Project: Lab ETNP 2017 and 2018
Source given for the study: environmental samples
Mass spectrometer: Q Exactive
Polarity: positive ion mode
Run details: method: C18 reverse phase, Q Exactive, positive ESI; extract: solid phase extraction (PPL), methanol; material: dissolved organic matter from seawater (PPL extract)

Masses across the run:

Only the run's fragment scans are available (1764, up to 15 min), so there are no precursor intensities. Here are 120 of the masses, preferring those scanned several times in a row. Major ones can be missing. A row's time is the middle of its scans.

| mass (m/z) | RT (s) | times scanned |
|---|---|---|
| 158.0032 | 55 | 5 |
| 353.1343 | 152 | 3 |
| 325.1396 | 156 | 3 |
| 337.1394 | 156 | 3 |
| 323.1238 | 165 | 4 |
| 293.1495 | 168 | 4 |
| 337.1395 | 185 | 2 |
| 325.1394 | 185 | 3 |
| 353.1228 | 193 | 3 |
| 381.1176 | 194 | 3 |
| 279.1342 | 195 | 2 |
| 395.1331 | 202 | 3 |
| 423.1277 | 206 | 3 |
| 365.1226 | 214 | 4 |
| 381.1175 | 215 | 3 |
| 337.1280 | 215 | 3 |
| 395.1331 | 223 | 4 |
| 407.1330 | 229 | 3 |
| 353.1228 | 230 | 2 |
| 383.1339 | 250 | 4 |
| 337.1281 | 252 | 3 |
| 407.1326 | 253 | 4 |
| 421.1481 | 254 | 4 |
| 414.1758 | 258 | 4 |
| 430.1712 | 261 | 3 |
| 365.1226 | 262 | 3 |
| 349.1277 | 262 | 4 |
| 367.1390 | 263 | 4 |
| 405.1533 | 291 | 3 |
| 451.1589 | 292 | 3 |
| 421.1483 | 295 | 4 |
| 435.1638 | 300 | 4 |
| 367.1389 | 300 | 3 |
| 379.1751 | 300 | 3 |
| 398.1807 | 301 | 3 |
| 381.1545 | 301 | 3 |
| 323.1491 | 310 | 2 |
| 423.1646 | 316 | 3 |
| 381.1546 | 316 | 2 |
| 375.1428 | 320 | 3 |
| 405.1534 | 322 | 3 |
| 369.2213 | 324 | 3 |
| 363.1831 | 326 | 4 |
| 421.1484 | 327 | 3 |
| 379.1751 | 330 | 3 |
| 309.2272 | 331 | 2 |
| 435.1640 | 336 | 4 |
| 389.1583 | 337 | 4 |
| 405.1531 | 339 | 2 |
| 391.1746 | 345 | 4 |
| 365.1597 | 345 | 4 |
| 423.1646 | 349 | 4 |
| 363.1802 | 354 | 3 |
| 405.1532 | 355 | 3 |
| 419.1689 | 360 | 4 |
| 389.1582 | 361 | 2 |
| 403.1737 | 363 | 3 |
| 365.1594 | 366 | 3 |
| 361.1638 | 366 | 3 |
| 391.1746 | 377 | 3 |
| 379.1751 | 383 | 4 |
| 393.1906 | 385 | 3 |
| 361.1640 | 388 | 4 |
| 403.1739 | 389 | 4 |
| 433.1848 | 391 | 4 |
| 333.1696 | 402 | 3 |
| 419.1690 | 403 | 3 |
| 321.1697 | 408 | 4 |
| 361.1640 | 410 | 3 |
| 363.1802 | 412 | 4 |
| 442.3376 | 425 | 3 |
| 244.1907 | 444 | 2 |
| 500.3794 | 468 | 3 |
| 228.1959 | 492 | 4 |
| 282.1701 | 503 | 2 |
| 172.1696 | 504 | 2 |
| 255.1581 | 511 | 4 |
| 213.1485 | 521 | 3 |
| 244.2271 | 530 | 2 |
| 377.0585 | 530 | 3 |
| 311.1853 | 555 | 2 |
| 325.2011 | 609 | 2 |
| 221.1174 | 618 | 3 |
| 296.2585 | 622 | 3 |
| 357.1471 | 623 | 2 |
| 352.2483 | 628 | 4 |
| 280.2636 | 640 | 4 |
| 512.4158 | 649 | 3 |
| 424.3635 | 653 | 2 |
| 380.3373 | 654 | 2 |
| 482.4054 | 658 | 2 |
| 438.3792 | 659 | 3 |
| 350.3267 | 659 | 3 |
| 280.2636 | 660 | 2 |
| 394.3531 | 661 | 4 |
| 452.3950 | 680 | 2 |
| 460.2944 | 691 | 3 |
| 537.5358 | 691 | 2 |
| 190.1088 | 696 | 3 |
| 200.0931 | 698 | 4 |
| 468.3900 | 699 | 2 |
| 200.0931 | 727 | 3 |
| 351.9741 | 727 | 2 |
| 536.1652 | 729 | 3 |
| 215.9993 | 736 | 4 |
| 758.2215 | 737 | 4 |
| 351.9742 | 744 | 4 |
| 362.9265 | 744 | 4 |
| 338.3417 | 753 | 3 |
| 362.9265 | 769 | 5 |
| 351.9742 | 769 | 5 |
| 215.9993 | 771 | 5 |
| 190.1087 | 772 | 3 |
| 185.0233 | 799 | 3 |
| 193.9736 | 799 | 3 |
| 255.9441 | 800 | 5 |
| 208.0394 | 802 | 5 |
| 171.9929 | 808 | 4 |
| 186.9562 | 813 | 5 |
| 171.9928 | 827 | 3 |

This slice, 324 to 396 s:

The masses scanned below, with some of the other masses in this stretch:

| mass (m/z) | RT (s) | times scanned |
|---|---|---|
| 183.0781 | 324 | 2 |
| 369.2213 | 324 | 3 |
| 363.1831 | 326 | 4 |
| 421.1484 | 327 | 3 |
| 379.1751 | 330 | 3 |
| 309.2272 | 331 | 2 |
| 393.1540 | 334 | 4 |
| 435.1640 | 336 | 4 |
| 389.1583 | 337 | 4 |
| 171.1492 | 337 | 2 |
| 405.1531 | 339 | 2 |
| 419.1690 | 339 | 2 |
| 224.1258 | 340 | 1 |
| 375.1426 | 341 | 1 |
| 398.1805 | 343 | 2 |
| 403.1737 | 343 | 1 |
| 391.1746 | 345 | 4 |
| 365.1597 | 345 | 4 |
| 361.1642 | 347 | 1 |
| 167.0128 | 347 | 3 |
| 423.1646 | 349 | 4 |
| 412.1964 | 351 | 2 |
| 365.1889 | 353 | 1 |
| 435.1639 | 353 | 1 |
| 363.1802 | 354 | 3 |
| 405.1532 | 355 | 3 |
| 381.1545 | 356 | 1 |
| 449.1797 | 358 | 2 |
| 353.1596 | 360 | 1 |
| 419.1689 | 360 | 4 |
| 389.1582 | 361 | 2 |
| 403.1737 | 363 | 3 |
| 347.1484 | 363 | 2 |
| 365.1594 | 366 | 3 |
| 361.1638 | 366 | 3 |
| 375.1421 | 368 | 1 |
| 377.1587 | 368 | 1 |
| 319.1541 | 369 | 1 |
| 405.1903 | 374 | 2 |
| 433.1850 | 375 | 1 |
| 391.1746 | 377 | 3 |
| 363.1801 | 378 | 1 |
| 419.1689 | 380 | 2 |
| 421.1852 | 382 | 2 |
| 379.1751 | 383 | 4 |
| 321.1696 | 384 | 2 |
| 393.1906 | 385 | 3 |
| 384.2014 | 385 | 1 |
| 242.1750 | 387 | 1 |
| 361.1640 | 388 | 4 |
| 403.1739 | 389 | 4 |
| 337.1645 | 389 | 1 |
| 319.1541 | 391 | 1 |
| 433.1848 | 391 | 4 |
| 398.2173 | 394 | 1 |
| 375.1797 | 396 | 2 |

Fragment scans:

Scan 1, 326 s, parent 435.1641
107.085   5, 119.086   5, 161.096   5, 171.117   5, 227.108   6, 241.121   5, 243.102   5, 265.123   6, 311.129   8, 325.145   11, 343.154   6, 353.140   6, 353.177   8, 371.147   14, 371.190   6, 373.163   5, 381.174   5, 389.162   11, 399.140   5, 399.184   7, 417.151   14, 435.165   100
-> Ion C22H27O9+, likely [M+H]+ of C22H26O9; structure open. This scan alone may not settle the call.
Fragment ions: m/z 435.165 C22H27O9+ precursor; m/z 353.140 C21H21O5+; m/z 343.154 C20H23O5+ (loss of C2H4O4); m/z 265.123 C18H17O2+ (loss of C4H10O7); m/z 243.102 C15H15O3+ (loss of C7H12O6); m/z 227.108 C15H15O2+; m/z 171.117 C13H15+; m/z 161.096 C11H13O+; m/z 119.086 C9H11+; m/z 107.085 C8H11+

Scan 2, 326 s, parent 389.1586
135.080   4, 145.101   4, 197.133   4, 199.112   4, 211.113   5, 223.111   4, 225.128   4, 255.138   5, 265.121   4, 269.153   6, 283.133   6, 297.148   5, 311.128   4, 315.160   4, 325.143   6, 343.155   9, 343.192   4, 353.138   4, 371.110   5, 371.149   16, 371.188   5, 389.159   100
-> Precursor loses 2 H2O to 353.138, CH2O2 + H2O to 325.143. Formula candidates: C21H25O7+ 0.85. If right, neutral C21H24O7, [M+H]+. Under C21H25O7+: assigned ions: 371.149 C21H23O6+, 353.138 C21H21O5+, 343.155 C20H23O5+, 325.143 C20H21O4+, 315.160 C19H23O4+, 311.128 C19H19O4+, 297.148 C19H21O3+, 283.133 C18H19O3+, 269.153 C18H21O2+, 255.138 C17H19O2+, 225.128 C16H17O+, 223.111 C16H15O+, 211.113 C15H15O+, 199.112 C14H15O+, 197.133 C15H17+, 145.101 C11H13+, 135.080 C9H11O+. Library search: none.

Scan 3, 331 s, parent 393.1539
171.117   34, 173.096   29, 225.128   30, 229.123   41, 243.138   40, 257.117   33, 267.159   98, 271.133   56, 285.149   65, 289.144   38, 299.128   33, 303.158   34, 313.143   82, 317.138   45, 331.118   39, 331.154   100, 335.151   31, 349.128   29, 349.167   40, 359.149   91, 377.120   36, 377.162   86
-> Best ion formula, uncertain: C20H25O8+.
Fragment ions: m/z 349.128 C18H21O7+ (loss of C2H4O); m/z 331.154 C19H23O5+ (loss of CH2O3); m/z 331.118 C18H19O6+ (loss of C2H6O2); m/z 317.138 C18H21O5+ (loss of C2H4O3); m/z 313.143 C19H21O4+ (loss of CH4O4); m/z 303.158 C18H23O4+ (loss of C2H2O4); m/z 299.128 C18H19O4+ (loss of C2H6O4); m/z 289.144 C17H21O4+ (loss of C3H4O4); m/z 285.149 C18H21O3+ (loss of C2H4O5); m/z 271.133 C17H19O3+ (loss of C3H6O5); m/z 257.117 C16H17O3+ (loss of C4H8O5); m/z 243.138 C16H19O2+ (loss of C4H6O6); m/z 229.123 C15H17O2+ (loss of C5H8O6); m/z 225.128 C16H17O+ (loss of C4H8O7); m/z 173.096 C12H13O+; m/z 171.117 C13H15+

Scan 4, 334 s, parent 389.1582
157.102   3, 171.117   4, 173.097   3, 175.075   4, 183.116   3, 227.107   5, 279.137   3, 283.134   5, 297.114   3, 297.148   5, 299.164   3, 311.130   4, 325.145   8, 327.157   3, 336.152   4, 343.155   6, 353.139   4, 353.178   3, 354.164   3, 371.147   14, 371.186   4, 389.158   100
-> Best ion formula, uncertain: C19H26NaO7+. Another ion of the same compound would help confirm this.
Fragment ions: m/z 389.158 C19H26NaO7+ precursor; m/z 371.147 C19H24NaO6+ (loss of H2O); m/z 327.157 C18H24NaO4+ (loss of CH2O3); m/z 297.148 C19H21O3+; m/z 283.134 C18H19O3+; m/z 227.107 C15H15O2+; m/z 183.116 C14H15+; m/z 175.075 C11H11O2+; m/z 173.097 C12H13O+; m/z 171.117 C13H15+; m/z 157.102 C12H13+

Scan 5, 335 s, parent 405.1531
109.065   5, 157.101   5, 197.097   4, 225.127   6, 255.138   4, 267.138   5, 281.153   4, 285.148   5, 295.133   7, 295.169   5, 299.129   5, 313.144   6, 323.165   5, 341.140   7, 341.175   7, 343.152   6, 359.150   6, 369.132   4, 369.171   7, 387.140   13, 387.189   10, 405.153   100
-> Best ion formula, uncertain: C21H25O8+. This scan alone may not settle the call.
Fragment ions: m/z 405.153 C21H25O8+ precursor; m/z 369.132 C21H21O6+ (loss of 2 H2O); m/z 359.150 C20H23O6+ (loss of CH2O2); m/z 341.140 C20H21O5+ (loss of CH2O2 + H2O); m/z 313.144 C19H21O4+ (loss of C2H4O4); m/z 299.129 C18H19O4+ (loss of C3H6O4); m/z 295.133 C19H19O3+ (loss of C2H6O5); m/z 285.148 C18H21O3+ (loss of C3H4O5); m/z 281.153 C19H21O2+ (loss of C2H4O6); m/z 267.138 C18H19O2+ (loss of C3H6O6); m/z 255.138 C17H19O2+ (loss of C4H6O6); m/z 225.127 C16H17O+ (loss of C5H8O7); m/z 197.097 C14H13O+; m/z 157.101 C12H13+; m/z 109.065 C7H9O+

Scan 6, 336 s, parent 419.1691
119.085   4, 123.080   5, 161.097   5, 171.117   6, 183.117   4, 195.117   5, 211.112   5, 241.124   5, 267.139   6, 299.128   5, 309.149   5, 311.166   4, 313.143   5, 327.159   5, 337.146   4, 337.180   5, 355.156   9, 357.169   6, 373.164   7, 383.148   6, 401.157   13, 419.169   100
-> Best ion formula, uncertain: C22H27O8+. This scan alone may not settle the call.
Fragment ions: m/z 419.169 C22H27O8+ precursor; m/z 383.148 C22H23O6+ (loss of 2 H2O); m/z 373.164 C21H25O6+ (loss of CH2O2); m/z 357.169 C21H25O5+ (loss of CH2O3); m/z 327.159 C20H23O4+ (loss of C2H4O4); m/z 313.143 C19H21O4+ (loss of C3H6O4); m/z 311.166 C20H23O3+ (loss of C2H4O5); m/z 309.149 C20H21O3+ (loss of C2H6O5); m/z 299.128 C18H19O4+ (loss of C4H8O4); m/z 267.139 C18H19O2+ (loss of C4H8O6); m/z 211.112 C15H15O+; m/z 195.117 C15H15+; m/z 183.117 C14H15+; m/z 171.117 C13H15+; m/z 161.097 C11H13O+; m/z 123.080 C8H11O+; m/z 119.085 C9H11+

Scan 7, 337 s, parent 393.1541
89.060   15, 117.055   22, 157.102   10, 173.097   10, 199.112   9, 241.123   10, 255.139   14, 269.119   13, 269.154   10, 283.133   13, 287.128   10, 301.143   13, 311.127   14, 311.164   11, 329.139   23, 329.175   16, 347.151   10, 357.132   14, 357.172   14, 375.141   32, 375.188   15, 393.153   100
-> Ion C20H25O8+, likely [M+H]+ of C20H24O8; structure open.
Fragment ions: m/z 393.153 C20H25O8+ precursor; m/z 357.132 C20H21O6+ (loss of 2 H2O); m/z 329.139 C19H21O5+ (loss of CH2O2 + H2O); m/z 311.127 C19H19O4+; m/z 301.143 C18H21O4+ (loss of C2H4O4); m/z 287.128 C17H19O4+ (loss of C3H6O4); m/z 283.133 C18H19O3+ (loss of C2H6O5); m/z 269.154 C18H21O2+ (loss of C2H4O6); m/z 255.139 C17H19O2+ (loss of C3H6O6); m/z 241.123 C16H17O2+ (loss of C4H8O6); m/z 199.112 C14H15O+ (loss of C6H10O7); m/z 173.097 C12H13O+; m/z 157.102 C12H13+; m/z 117.055 C5H9O3+; m/z 89.060 C4H9O2+

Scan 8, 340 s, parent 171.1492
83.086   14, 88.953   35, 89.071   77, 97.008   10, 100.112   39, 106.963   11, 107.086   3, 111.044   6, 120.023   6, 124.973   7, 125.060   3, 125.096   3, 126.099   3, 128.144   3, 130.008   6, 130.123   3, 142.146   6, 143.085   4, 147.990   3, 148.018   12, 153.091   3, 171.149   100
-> Ion C9H19N2O+, likely [M+H]+ of C9H18N2O; structure open. This scan alone may not settle the call.
Structure candidates for C9H18N2O [M+H]+, most likely first: 0.15 2-amino-N-cyclohexylpropanamide, CC(N)C(=O)NC1CCCCC1; 0.03 1-Cyclohexyl-3-ethylurea, CCNC(=O)NC1CCCCC1; 0.82 none of these
Fragment ions: m/z 171.149 C9H19N2O+ precursor; m/z 100.112 C6H14N+ (loss of C3H5NO); m/z 89.071 C3H9N2O+ (loss of C6H10); m/z 83.086 C6H11+ (loss of C3H8N2O)

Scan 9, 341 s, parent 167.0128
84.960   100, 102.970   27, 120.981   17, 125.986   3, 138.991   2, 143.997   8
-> Reads as inorganic or metal-containing ion.

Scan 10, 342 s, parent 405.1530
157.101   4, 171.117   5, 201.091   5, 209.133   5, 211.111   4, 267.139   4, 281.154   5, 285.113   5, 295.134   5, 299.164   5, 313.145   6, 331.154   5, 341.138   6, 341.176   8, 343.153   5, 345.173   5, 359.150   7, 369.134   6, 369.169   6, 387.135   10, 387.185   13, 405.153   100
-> Reads as metal adduct ion.

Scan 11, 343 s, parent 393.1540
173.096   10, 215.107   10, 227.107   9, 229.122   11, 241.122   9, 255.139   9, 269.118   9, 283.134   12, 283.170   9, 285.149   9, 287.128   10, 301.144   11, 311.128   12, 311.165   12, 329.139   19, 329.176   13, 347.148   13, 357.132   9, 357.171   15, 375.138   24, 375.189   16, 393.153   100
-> Ion C20H25O8+, likely [M+H]+ of C20H24O8; structure open.
Fragment ions: m/z 393.153 C20H25O8+ precursor; m/z 357.132 C20H21O6+ (loss of 2 H2O); m/z 347.148 C19H23O6+ (loss of CH2O2); m/z 329.139 C19H21O5+ (loss of CH2O2 + H2O); m/z 311.128 C19H19O4+; m/z 301.144 C18H21O4+ (loss of C2H4O4); m/z 287.128 C17H19O4+ (loss of C3H6O4); m/z 285.149 C18H21O3+ (loss of C2H4O5); m/z 283.134 C18H19O3+ (loss of C2H6O5); m/z 269.118 C17H17O3+ (loss of C3H8O5); m/z 255.139 C17H19O2+ (loss of C3H6O6); m/z 241.122 C16H17O2+ (loss of C4H8O6); m/z 229.122 C15H17O2+ (loss of C5H8O6); m/z 227.107 C15H15O2+ (loss of C5H10O6); m/z 215.107 C14H15O2+ (loss of C6H10O6); m/z 173.096 C12H13O+

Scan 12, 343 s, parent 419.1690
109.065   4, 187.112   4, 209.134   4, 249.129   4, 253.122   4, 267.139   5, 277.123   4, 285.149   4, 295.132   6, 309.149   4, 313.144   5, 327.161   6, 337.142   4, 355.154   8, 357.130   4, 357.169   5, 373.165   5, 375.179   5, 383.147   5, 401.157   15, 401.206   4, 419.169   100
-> Best ion formula, uncertain: C22H27O8+. This scan alone may not settle the call.
Fragment ions: m/z 419.169 C22H27O8+ precursor; m/z 375.179 C21H27O6+ (loss of CO2); m/z 373.165 C21H25O6+ (loss of CH2O2); m/z 357.169 C21H25O5+ (loss of CH2O3); m/z 355.154 C21H23O5+ (loss of CH2O2 + H2O); m/z 337.142 C21H21O4+; m/z 313.144 C19H21O4+ (loss of C3H6O4); m/z 309.149 C20H21O3+ (loss of C2H6O5); m/z 295.132 C19H19O3+ (loss of C3H8O5); m/z 285.149 C18H21O3+ (loss of C4H6O5); m/z 277.123 C19H17O2+; m/z 267.139 C18H19O2+ (loss of C4H8O6); m/z 253.122 C17H17O2+ (loss of C5H10O6); m/z 209.134 C16H17+; m/z 187.112 C13H15O+; m/z 109.065 C7H9O+

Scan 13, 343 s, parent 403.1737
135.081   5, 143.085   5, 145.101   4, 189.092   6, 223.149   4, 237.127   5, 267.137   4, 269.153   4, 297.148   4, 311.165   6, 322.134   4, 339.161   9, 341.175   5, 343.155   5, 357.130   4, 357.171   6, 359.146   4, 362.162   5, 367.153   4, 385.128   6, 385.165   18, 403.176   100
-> Best ion formula, uncertain: C22H27O7+. Another ion of the same compound would help confirm this.
Fragment ions: m/z 403.176 C22H27O7+ precursor; m/z 385.165 C22H25O6+ (loss of H2O); m/z 367.153 C22H23O5+ (loss of 2 H2O); m/z 357.171 C21H25O5+ (loss of CH2O2); m/z 343.155 C20H23O5+ (loss of C2H4O2); m/z 341.175 C21H25O4+ (loss of CH2O3); m/z 339.161 C21H23O4+ (loss of CH2O2 + H2O); m/z 311.165 C20H23O3+ (loss of C2H4O4); m/z 297.148 C19H21O3+ (loss of C3H6O4); m/z 269.153 C18H21O2+ (loss of C4H6O5); m/z 267.137 C18H19O2+ (loss of C4H8O5); m/z 237.127 C17H17O+ (loss of C5H10O6); m/z 223.149 C17H19+ (loss of C5H8O7); m/z 189.092 C12H13O2+; m/z 145.101 C11H13+; m/z 143.085 C11H11+; m/z 135.081 C9H11O+

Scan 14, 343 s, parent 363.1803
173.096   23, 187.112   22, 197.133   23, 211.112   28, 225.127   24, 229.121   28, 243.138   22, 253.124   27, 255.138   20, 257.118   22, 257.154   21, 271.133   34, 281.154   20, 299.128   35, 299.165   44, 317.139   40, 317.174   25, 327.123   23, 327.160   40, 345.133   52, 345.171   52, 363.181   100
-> Ion C20H27O6+, likely [M+H]+ of C20H26O6; structure open.
Fragment ions: m/z 363.181 C20H27O6+ precursor; m/z 345.171 C20H25O5+ (loss of H2O); m/z 327.160 C20H23O4+ (loss of 2 H2O); m/z 317.174 C19H25O4+ (loss of CH2O2); m/z 317.139 C18H21O5+ (loss of C2H6O); m/z 299.165 C19H23O3+ (loss of CH2O2 + H2O); m/z 299.128 C18H19O4+; m/z 281.154 C19H21O2+; m/z 271.133 C17H19O3+ (loss of C3H8O3); m/z 257.154 C17H21O2+ (loss of C3H6O4); m/z 257.118 C16H17O3+ (loss of C4H10O3); m/z 255.138 C17H19O2+ (loss of C3H8O4); m/z 243.138 C16H19O2+ (loss of C4H8O4); m/z 225.127 C16H17O+ (loss of C4H10O5); m/z 211.112 C15H15O+ (loss of C5H12O5); m/z 197.133 C15H17+ (loss of C5H10O6); m/z 187.112 C13H15O+ (loss of C7H12O5); m/z 173.096 C12H13O+ (loss of C8H14O5)

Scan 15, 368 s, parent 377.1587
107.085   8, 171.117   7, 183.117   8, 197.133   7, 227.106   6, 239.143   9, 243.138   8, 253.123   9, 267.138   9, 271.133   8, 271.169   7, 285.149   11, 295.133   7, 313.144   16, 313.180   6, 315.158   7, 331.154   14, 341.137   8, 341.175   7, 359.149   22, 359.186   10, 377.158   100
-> The ion is C20H25O7+.
Fragment ions: m/z 377.158 C20H25O7+ precursor; m/z 359.149 C20H23O6+ (loss of H2O); m/z 341.137 C20H21O5+ (loss of 2 H2O); m/z 331.154 C19H23O5+ (loss of CH2O2); m/z 313.144 C19H21O4+ (loss of CH2O2 + H2O); m/z 295.133 C19H19O3+; m/z 285.149 C18H21O3+ (loss of C2H4O4); m/z 271.169 C18H23O2+ (loss of C2H2O5); m/z 271.133 C17H19O3+ (loss of C3H6O4); m/z 267.138 C18H19O2+ (loss of C2H6O5); m/z 253.123 C17H17O2+ (loss of C3H8O5); m/z 243.138 C16H19O2+ (loss of C4H6O5); m/z 239.143 C17H19O+ (loss of C3H6O6); m/z 227.106 C15H15O2+ (loss of C5H10O5); m/z 197.133 C15H17+ (loss of C5H8O7); m/z 183.117 C14H15+ (loss of C6H10O7); m/z 171.117 C13H15+; m/z 107.085 C8H11+

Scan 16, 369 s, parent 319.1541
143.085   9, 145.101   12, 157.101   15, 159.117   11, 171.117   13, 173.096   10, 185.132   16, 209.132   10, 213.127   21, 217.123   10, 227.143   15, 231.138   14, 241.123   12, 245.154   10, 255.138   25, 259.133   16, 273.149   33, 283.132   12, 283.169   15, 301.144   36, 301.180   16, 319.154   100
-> The ion is C18H23O5+.
Fragment ions: m/z 319.154 C18H23O5+ precursor; m/z 301.144 C18H21O4+ (loss of H2O); m/z 283.132 C18H19O3+ (loss of 2 H2O); m/z 273.149 C17H21O3+ (loss of CH2O2); m/z 259.133 C16H19O3+ (loss of C2H4O2); m/z 255.138 C17H19O2+ (loss of CH2O2 + H2O); m/z 245.154 C16H21O2+ (loss of C2H2O3); m/z 241.123 C16H17O2+ (loss of C2H6O3); m/z 231.138 C15H19O2+ (loss of C3H4O3); m/z 227.143 C16H19O+ (loss of C2H4O4); m/z 217.123 C14H17O2+ (loss of C4H6O3); m/z 213.127 C15H17O+ (loss of C3H6O4); m/z 209.132 C16H17+ (loss of C2H6O5); m/z 185.132 C14H17+ (loss of C4H6O5); m/z 173.096 C12H13O+ (loss of C6H10O4); m/z 171.117 C13H15+ (loss of C5H8O5); m/z 159.117 C12H15+ (loss of C6H8O5); m/z 157.101 C12H13+ (loss of C6H10O5); m/z 145.101 C11H13+ (loss of C7H10O5); m/z 143.085 C11H11+ (loss of C7H12O5)

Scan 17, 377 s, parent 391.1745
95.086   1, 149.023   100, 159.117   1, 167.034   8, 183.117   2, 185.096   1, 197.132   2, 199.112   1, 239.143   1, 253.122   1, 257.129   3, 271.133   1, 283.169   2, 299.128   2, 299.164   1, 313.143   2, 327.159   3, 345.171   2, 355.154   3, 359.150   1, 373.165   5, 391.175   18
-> Ion C21H27O7+, likely [M+H]+ of C21H26O7; structure open.
Structure candidates for C21H26O7 [M+H]+, most likely first: 0.24 Salvinorin B, COC(=O)C1CC(O)C(=O)C2C1(C)CCC1C(=O)OC(c3ccoc3)CC12C; 0.10 C=C1CC23CC1(O)CCC2C12C=COC(O1)C(C)(C(=O)OC)C2C3C(=O)OC; 0.06 CCOC(=O)C1CC(O)CC2C1C1CC3(OC(c4ccoc4)CC23C)C(=O)O1; 0.60 none of these
Fragment ions: m/z 391.175 C21H27O7+ precursor; m/z 373.165 C21H25O6+ (loss of H2O); m/z 167.034 C8H7O4+; m/z 149.023 C8H5O3+

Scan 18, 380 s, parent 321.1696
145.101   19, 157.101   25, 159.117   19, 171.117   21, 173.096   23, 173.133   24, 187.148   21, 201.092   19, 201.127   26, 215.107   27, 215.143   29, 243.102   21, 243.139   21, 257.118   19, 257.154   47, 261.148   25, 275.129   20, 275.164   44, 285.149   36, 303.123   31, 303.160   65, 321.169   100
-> The ion is C18H25O5+.
Fragment ions: m/z 321.169 C18H25O5+ precursor; m/z 303.160 C18H23O4+ (loss of H2O); m/z 285.149 C18H21O3+ (loss of 2 H2O); m/z 275.164 C17H23O3+ (loss of CH2O2); m/z 275.129 C16H19O4+ (loss of C2H6O); m/z 261.148 C16H21O3+ (loss of C2H4O2); m/z 257.154 C17H21O2+ (loss of CH2O2 + H2O); m/z 257.118 C16H17O3+; m/z 243.139 C16H19O2+ (loss of C2H6O3); m/z 243.102 C15H15O3+; m/z 215.143 C15H19O+ (loss of C3H6O4); m/z 215.107 C14H15O2+ (loss of C4H10O3); m/z 201.127 C14H17O+ (loss of C4H8O4); m/z 201.092 C13H13O2+ (loss of C5H12O3); m/z 187.148 C14H19+ (loss of C4H6O5); m/z 173.133 C13H17+ (loss of C5H8O5); m/z 173.096 C12H13O+ (loss of C6H12O4); m/z 171.117 C13H15+ (loss of C5H10O5); m/z 159.117 C12H15+ (loss of C6H10O5); m/z 157.101 C12H13+ (loss of C6H12O5); m/z 145.101 C11H13+ (loss of C7H12O5)

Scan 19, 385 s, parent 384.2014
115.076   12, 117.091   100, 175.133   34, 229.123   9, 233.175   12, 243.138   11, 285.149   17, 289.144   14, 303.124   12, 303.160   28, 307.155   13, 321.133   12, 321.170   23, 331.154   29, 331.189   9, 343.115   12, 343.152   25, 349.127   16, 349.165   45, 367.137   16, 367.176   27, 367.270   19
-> Ion C19H30NO7+, likely [M+NH4]+ of C19H26O7; structure open.
Fragment ions: m/z 367.176 C19H27O7+ (loss of NH3); m/z 349.165 C19H25O6+ (loss of H2O + NH3); m/z 331.154 C19H23O5+ (loss of 2 H2O + NH3); m/z 321.170 C18H25O5+ (loss of CH5NO2); m/z 321.133 C17H21O6+; m/z 307.155 C17H23O5+ (loss of C2H7NO2); m/z 303.160 C18H23O4+; m/z 303.124 C17H19O5+; m/z 289.144 C17H21O4+; m/z 285.149 C18H21O3+; m/z 243.138 C16H19O2+; m/z 233.175 C12H25O4+ (loss of C7H5NO3); m/z 175.133 C9H19O3+; m/z 117.091 C6H13O2+; m/z 115.076 C6H11O2+

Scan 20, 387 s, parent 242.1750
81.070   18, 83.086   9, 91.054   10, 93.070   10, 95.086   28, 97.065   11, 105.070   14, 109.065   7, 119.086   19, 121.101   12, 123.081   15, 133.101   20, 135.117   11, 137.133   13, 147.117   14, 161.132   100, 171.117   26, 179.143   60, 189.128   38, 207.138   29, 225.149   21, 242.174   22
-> The ion is C13H24NO3+.
Fragment ions: m/z 242.174 C13H24NO3+ precursor; m/z 225.149 C13H21O3+ (loss of NH3); m/z 207.138 C13H19O2+ (loss of H2O + NH3); m/z 189.128 C13H17O+ (loss of 2 H2O + NH3); m/z 179.143 C12H19O+ (loss of CH5NO2); m/z 171.117 C13H15+; m/z 161.132 C12H17+; m/z 147.117 C11H15+; m/z 137.133 C10H17+ (loss of C3H7NO3); m/z 135.117 C10H15+ (loss of C3H9NO3); m/z 133.101 C10H13+; m/z 123.081 C8H11O+ (loss of C5H13NO2); m/z 121.101 C9H13+ (loss of C4H11NO3); m/z 119.086 C9H11+; m/z 109.065 C7H9O+ (loss of C6H15NO2); m/z 105.070 C8H9+; m/z 97.065 C6H9O+ (loss of C7H15NO2); m/z 95.086 C7H11+ (loss of C6H13NO3); m/z 93.070 C7H9+ (loss of C6H15NO3); m/z 91.054 C7H7+; m/z 83.086 C6H11+ (loss of C7H13NO3); m/z 81.070 C6H9+ (loss of C7H15NO3)

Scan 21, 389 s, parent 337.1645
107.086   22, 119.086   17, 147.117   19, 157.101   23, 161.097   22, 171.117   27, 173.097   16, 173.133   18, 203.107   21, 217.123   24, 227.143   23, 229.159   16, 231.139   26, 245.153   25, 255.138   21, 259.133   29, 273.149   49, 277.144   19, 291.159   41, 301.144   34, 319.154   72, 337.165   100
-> Ion C18H25O6+, likely [M+H]+ of C18H24O6; structure open.
Fragment ions: m/z 337.165 C18H25O6+ precursor; m/z 319.154 C18H23O5+ (loss of H2O); m/z 301.144 C18H21O4+ (loss of 2 H2O); m/z 291.159 C17H23O4+ (loss of CH2O2); m/z 277.144 C16H21O4+ (loss of C2H4O2); m/z 273.149 C17H21O3+ (loss of CH2O2 + H2O); m/z 259.133 C16H19O3+ (loss of C2H6O3); m/z 255.138 C17H19O2+; m/z 245.153 C16H21O2+ (loss of C2H4O4); m/z 231.139 C15H19O2+ (loss of C3H6O4); m/z 229.159 C16H21O+ (loss of C2H4O5); m/z 227.143 C16H19O+ (loss of C2H6O5); m/z 217.123 C14H17O2+ (loss of C4H8O4); m/z 203.107 C13H15O2+ (loss of C5H10O4); m/z 173.133 C13H17+ (loss of C5H8O6); m/z 173.097 C12H13O+ (loss of C6H12O5); m/z 171.117 C13H15+ (loss of C5H10O6); m/z 161.097 C11H13O+ (loss of C7H12O5); m/z 157.101 C12H13+ (loss of C6H12O6); m/z 147.117 C11H15+ (loss of C7H10O6); m/z 119.086 C9H11+; m/z 107.086 C8H11+

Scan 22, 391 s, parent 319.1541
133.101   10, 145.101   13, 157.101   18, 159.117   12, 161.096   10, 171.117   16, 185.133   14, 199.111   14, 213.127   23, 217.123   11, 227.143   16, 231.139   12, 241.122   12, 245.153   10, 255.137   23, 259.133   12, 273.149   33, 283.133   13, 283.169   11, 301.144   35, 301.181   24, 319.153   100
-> Elutes with scan 21, and together they fit one molecule, C18H24O6, as [M+H]+ there and [M+H-H2O]+ here. So this ion is probably C18H23O5+.
Fragment ions: m/z 319.153 C18H23O5+ precursor; m/z 301.144 C18H21O4+ (loss of H2O); m/z 283.133 C18H19O3+ (loss of 2 H2O); m/z 273.149 C17H21O3+ (loss of CH2O2); m/z 259.133 C16H19O3+ (loss of C2H4O2); m/z 245.153 C16H21O2+ (loss of C2H2O3); m/z 241.122 C16H17O2+ (loss of C2H6O3); m/z 231.139 C15H19O2+ (loss of C3H4O3); m/z 227.143 C16H19O+ (loss of C2H4O4); m/z 217.123 C14H17O2+ (loss of C4H6O3); m/z 213.127 C15H17O+ (loss of C3H6O4); m/z 199.111 C14H15O+ (loss of C4H8O4); m/z 185.133 C14H17+ (loss of C4H6O5); m/z 171.117 C13H15+ (loss of C5H8O5); m/z 161.096 C11H13O+ (loss of C7H10O4); m/z 159.117 C12H15+ (loss of C6H8O5); m/z 157.101 C12H13+ (loss of C6H10O5); m/z 145.101 C11H13+ (loss of C7H10O5); m/z 133.101 C10H13+ (loss of C8H10O5)

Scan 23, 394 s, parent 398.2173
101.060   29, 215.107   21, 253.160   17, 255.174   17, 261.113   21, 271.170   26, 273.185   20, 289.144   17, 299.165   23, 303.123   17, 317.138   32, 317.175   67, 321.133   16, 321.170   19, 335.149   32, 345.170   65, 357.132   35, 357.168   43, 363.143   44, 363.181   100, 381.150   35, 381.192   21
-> Ion C20H32NO7+, likely [M+NH4]+ of C20H28O7; structure open.
Fragment ions: m/z 381.192 C20H29O7+ (loss of NH3); m/z 363.181 C20H27O6+ (loss of H2O + NH3); m/z 345.170 C20H25O5+ (loss of 2 H2O + NH3); m/z 335.149 C18H23O6+; m/z 321.170 C18H25O5+ (loss of C2H7NO2); m/z 321.133 C17H21O6+; m/z 317.175 C19H25O4+; m/z 317.138 C18H21O5+; m/z 303.123 C17H19O5+; m/z 299.165 C19H23O3+; m/z 289.144 C17H21O4+; m/z 273.185 C18H25O2+ (loss of C2H7NO5); m/z 271.170 C18H23O2+; m/z 255.174 C18H23O+; m/z 253.160 C18H21O+; m/z 215.107 C14H15O2+; m/z 101.060 C5H9O2+

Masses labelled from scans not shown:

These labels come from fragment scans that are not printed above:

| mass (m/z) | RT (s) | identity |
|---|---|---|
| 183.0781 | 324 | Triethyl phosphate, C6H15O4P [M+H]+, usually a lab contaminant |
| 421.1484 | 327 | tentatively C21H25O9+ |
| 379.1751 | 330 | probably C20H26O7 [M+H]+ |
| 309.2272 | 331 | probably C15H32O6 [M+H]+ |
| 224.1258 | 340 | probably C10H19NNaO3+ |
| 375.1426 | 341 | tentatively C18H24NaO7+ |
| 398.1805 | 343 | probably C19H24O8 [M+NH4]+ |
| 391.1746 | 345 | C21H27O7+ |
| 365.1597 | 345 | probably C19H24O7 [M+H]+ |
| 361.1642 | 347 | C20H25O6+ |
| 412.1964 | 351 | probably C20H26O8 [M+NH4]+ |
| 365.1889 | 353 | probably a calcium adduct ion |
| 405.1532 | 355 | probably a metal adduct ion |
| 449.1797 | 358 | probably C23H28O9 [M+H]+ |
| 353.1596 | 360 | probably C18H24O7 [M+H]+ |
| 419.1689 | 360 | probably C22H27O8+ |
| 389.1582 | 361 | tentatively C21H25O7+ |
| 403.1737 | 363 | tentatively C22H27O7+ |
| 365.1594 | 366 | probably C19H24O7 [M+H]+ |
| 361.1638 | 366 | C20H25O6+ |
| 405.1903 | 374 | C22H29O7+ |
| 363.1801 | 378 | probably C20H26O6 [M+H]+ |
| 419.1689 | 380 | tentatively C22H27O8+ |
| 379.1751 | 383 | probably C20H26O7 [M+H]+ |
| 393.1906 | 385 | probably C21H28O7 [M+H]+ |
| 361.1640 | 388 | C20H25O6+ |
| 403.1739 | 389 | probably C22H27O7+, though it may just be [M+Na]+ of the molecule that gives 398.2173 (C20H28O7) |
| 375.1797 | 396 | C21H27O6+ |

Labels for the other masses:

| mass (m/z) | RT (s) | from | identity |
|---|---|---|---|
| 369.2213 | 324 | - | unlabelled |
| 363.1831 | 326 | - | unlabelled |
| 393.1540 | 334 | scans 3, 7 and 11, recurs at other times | probably C20H24O8 [M+H]+ (perhaps background, or a peak's tail) |
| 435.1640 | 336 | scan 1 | probably C22H26O9 [M+H]+ |
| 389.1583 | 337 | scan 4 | tentatively C19H26NaO7+ |
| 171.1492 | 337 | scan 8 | probably C9H18N2O [M+H]+ |
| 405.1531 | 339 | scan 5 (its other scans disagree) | tentatively C21H25O8+ |
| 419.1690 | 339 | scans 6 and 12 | tentatively C22H27O8+ |
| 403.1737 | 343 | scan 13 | tentatively C22H27O7+ |
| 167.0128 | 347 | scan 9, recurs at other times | probably an inorganic or metal-containing ion (perhaps background, or a peak's tail) |
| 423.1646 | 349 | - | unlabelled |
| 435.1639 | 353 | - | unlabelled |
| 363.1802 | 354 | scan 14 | probably C20H26O6 [M+H]+ |
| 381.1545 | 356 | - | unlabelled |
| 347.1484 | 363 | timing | probably [M+H-H2O]+ of the molecule that gives 365.1594 (C19H24O7) |
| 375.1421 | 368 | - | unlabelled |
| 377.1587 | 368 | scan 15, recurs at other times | C20H25O7+ (perhaps background, or a peak's tail) |
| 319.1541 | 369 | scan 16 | C18H23O5+ |
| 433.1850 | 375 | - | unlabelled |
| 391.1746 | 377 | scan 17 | probably C21H26O7 [M+H]+ |
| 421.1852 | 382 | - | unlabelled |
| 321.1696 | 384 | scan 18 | C18H25O5+ |
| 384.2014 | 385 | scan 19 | probably C19H26O7 [M+NH4]+ |
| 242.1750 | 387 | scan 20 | C13H24NO3+ |
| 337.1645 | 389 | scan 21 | probably C18H24O6 [M+H]+ |
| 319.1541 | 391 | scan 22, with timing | probably [M+H-H2O]+ of the molecule that gives 337.1645 (C18H24O6) |
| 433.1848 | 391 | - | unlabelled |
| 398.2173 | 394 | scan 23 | probably C20H28O7 [M+NH4]+ |

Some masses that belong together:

- At 366 s, 2 masses probably come from one molecule, C19H24O7: 365.1594 [M+H]+ and 347.1484 [M+H-H2O]+.
- At 389 s, 2 masses probably come from one molecule, C18H24O6: 337.1645 [M+H]+ and 319.1541 [M+H-H2O]+.